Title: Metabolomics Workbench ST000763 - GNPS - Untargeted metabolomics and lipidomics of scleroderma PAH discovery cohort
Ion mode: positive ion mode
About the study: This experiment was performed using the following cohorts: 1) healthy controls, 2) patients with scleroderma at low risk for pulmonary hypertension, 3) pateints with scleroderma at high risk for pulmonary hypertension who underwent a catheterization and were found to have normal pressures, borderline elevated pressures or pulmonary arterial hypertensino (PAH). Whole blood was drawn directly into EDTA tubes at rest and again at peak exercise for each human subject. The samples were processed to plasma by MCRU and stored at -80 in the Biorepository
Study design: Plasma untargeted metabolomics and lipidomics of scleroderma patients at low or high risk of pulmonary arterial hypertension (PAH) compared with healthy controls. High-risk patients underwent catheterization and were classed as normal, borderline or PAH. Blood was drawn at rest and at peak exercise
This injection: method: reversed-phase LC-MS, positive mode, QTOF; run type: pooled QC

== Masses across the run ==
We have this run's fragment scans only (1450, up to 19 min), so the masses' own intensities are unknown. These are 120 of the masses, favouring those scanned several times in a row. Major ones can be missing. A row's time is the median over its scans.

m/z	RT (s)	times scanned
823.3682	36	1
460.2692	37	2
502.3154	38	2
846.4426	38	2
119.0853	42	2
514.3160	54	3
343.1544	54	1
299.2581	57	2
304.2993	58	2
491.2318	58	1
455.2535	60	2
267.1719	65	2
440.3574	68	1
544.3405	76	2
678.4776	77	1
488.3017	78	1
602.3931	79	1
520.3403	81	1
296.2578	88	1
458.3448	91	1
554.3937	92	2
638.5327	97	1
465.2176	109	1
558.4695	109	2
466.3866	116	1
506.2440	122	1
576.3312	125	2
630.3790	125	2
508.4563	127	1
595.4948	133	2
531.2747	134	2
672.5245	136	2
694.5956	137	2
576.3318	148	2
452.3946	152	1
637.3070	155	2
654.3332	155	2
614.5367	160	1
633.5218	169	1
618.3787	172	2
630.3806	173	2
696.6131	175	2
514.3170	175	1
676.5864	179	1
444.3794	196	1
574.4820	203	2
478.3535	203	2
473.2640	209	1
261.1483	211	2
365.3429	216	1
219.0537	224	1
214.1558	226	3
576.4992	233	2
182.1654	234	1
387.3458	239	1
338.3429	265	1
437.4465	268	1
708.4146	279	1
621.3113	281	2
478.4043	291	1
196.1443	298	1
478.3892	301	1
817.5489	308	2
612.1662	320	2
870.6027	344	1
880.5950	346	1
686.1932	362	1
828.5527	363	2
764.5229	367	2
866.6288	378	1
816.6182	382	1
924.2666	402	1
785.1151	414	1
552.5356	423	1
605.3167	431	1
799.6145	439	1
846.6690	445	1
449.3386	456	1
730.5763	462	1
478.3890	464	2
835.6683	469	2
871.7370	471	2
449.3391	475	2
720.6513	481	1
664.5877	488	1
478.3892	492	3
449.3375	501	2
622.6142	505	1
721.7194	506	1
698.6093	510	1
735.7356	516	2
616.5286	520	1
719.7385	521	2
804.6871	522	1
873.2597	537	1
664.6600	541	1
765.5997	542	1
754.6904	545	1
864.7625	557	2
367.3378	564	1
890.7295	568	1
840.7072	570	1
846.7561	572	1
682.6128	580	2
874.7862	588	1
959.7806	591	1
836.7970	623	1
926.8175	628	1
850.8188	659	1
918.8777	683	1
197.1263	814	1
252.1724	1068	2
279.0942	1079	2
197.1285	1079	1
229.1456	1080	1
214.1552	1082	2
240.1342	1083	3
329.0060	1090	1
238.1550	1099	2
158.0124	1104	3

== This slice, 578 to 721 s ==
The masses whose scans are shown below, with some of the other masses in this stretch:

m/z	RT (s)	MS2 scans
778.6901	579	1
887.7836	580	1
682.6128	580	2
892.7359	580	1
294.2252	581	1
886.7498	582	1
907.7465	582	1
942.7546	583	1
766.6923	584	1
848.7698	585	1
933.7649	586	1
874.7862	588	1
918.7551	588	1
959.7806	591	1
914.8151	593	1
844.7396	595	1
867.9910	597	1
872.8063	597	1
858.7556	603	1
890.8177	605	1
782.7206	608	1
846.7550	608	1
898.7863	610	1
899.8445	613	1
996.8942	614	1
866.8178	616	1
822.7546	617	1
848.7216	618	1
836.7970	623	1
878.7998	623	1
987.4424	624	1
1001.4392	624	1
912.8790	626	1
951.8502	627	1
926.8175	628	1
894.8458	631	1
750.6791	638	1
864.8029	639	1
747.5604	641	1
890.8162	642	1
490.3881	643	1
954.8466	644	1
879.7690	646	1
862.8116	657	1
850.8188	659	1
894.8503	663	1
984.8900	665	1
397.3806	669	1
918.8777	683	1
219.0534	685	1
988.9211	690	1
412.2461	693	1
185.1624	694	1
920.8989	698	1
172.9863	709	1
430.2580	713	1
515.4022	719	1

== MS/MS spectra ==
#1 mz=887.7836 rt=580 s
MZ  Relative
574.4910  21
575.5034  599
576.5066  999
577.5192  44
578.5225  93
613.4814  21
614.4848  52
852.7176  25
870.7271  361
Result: Tentative composition C56H104NO6+. The selected precursor is its M+1 isotope peak.

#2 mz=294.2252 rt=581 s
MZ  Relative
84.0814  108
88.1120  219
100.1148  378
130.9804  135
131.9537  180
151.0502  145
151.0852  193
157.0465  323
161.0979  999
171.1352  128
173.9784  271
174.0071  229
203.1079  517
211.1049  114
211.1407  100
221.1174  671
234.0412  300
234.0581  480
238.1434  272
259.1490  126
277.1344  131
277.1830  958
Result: Small ions: 88.1120 C5H14N+, 84.0814 C5H10N+.

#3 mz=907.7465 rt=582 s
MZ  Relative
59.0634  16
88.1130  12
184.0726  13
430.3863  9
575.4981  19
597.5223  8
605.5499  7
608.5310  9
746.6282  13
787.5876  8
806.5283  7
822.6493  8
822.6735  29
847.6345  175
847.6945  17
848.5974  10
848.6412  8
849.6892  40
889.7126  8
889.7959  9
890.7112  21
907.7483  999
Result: Tentative composition C57H99N2O6+. This ion alone may not settle the call.

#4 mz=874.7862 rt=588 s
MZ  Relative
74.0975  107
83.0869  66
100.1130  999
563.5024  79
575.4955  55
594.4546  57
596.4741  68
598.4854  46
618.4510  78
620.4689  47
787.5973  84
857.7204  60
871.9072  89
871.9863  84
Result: Tentative composition C55H104NO6+. This scan alone may not settle the call.
Peaks: 563.5024 C36H67O4+

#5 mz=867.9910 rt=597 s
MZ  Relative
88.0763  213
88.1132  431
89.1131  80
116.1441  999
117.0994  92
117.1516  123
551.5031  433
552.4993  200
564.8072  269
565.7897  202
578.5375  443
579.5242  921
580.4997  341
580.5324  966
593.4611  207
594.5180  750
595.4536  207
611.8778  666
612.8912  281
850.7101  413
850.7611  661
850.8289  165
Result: Small ions: 116.1441 C7H18N+, 88.0763 C4H10NO+.

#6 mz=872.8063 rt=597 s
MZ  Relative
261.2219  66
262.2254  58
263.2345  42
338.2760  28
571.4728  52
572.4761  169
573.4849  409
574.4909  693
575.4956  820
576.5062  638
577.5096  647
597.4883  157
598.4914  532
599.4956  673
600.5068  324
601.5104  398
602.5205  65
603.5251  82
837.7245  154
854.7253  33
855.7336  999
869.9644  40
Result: Tentative composition C56H106NO5+. This ion alone may not settle the call.

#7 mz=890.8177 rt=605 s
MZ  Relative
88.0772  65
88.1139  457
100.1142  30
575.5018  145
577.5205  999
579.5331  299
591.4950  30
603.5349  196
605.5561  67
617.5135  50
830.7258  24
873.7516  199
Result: Composition C56H108NO6+; not identified further. Class: Glycerolipids. This scan alone may not settle the call.
Peaks: 575.5018 C37H67O4+; 577.5205 C37H69O4+; 579.5331 C37H71O4+; 603.5349 C39H71O4+

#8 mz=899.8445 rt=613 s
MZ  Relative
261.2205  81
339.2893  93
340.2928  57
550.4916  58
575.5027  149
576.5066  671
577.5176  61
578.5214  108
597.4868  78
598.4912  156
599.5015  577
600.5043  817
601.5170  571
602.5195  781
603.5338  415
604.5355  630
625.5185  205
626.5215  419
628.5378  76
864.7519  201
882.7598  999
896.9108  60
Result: Tentative composition C59H111O5+. This ion alone may not settle the call. Much of the strong signal is not assigned to this ion.

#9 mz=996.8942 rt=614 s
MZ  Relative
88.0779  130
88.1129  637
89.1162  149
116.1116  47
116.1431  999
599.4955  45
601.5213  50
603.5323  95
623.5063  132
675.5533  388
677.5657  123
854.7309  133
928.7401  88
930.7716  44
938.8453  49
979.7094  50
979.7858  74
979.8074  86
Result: Tentative composition C64H118NO6+.
Peaks: 601.5213 C39H69O4+; 603.5323 C39H71O4+; 675.5533 C42H75O6+

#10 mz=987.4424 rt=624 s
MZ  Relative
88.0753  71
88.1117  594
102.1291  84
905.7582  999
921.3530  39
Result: Small ions: 88.1117 C5H14N+, 88.0753 C4H10NO+.

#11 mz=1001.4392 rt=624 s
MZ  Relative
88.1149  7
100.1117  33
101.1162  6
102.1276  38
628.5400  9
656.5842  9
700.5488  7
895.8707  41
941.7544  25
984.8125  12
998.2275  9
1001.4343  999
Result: Small ions: 102.1276 C6H16N+, 100.1117 C6H14N+.

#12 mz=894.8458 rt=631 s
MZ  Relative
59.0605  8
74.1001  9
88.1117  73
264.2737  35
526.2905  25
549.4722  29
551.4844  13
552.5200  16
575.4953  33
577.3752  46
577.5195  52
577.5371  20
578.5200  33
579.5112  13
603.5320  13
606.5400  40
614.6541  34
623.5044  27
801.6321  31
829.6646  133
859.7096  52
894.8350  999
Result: Tentative composition C56H112NO6+. This scan alone may not settle the call.

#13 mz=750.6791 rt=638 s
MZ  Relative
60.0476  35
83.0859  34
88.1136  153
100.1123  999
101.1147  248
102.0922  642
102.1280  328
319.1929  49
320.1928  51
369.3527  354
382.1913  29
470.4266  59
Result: Small ions: 102.1280 C6H16N+, 102.0922 C5H12NO+, 100.1123 C6H14N+.

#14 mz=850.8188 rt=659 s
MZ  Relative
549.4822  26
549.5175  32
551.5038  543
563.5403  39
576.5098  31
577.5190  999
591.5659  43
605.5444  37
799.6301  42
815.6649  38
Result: Tentative composition C54H108NO5+.

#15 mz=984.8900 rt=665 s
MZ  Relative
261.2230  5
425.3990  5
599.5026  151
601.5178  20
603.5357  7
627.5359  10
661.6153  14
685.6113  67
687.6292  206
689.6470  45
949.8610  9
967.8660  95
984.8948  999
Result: Level 3: TG 60:4 | C63H114O6 | [M+NH4]+.
Peaks: 599.5026 C39H67O4+; 601.5178 C39H69O4+; 627.5359 C41H71O4+; 661.6153 C43H81O4+; 685.6113 C45H81O4+; 687.6292 C45H83O4+; 689.6470 C45H85O4+; 949.8610 C63H113O5+; 967.8660 C63H115O6+; 984.8948 precursor

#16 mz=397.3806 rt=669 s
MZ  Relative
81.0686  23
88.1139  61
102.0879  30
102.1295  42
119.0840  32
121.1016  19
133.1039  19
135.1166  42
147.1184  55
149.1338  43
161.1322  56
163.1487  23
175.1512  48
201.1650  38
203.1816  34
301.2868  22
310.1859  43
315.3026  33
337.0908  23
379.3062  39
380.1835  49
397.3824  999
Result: Tentative composition C29H49+. This scan alone may not settle the call.

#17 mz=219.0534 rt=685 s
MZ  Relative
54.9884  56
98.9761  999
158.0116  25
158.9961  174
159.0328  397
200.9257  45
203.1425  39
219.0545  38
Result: Likely metal adduct ion.

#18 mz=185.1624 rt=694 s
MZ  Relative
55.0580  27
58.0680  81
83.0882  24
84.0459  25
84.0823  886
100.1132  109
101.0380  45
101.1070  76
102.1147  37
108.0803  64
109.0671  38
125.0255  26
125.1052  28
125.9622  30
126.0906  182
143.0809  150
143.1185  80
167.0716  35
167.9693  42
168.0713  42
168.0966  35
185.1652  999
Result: No confident match or formula.

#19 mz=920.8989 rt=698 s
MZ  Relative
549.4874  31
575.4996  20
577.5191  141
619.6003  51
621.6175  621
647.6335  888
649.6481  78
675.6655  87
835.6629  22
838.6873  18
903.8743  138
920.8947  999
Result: Neutral losses: NH3 to 903.8743. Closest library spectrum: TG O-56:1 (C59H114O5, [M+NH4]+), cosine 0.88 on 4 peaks; too weak to name it. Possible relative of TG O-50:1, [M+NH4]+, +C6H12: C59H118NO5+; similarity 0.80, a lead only.

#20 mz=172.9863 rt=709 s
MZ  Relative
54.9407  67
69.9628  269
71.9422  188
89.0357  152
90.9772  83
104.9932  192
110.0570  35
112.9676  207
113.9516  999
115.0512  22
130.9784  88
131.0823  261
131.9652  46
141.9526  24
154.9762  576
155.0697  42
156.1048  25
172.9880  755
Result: Likely inorganic or metal-containing ion.

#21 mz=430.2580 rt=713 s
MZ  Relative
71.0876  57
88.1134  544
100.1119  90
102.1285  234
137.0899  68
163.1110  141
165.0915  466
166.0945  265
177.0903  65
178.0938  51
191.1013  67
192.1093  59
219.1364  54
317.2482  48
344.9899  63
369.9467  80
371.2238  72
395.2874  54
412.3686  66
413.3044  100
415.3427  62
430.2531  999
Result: Small ions: 102.1285 C6H16N+, 100.1119 C6H14N+.

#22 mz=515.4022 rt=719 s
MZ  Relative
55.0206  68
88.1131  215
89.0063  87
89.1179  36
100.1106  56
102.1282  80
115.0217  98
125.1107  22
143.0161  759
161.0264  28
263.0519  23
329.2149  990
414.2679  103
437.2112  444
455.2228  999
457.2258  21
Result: Small ions: 102.1282 C6H16N+, 88.1131 C5H14N+.

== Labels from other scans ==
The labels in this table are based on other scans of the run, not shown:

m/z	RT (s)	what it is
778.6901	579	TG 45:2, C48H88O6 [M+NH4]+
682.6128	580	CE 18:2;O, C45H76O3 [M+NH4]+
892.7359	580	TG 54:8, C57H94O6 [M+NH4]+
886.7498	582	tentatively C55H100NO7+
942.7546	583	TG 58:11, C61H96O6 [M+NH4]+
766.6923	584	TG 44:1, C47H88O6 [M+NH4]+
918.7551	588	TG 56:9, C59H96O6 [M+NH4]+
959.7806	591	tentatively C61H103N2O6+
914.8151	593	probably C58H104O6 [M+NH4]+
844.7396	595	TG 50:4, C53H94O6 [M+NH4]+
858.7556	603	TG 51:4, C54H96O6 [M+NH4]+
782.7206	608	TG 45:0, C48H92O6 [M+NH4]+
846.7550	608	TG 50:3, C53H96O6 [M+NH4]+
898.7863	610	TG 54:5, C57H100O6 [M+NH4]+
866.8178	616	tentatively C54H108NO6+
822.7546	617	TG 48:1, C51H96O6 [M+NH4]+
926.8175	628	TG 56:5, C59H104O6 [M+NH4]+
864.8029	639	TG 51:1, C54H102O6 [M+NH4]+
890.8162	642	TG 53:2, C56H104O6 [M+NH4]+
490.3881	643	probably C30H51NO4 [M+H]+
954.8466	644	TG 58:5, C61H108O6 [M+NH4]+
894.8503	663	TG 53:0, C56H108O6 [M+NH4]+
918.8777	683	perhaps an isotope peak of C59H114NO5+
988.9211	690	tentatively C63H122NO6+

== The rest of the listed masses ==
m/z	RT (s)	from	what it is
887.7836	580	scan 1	perhaps an isotope peak of C56H104NO6+
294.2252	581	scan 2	no label
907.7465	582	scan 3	tentatively C57H99N2O6+
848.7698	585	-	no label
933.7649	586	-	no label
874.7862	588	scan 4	tentatively C55H104NO6+
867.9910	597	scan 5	no label
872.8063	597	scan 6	tentatively C56H106NO5+
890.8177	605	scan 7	probably C56H108NO6+
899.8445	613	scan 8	tentatively C59H111O5+ (the spectrum may be mixed)
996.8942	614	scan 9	tentatively C64H118NO6+
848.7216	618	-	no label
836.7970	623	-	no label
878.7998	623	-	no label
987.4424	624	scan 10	no label
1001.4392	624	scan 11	no label
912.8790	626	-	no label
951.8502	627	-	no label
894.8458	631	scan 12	tentatively C56H112NO6+
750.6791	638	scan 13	no label
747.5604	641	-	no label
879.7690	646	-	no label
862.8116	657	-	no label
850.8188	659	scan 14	tentatively C54H108NO5+
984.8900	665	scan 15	TG 60:4, C63H114O6 [M+NH4]+
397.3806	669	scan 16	tentatively C29H49+
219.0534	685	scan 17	probably a metal adduct ion
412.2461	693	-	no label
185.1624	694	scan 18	no label
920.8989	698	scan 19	no label
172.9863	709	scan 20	probably an inorganic or metal-containing ion
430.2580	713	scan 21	no label
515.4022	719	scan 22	no label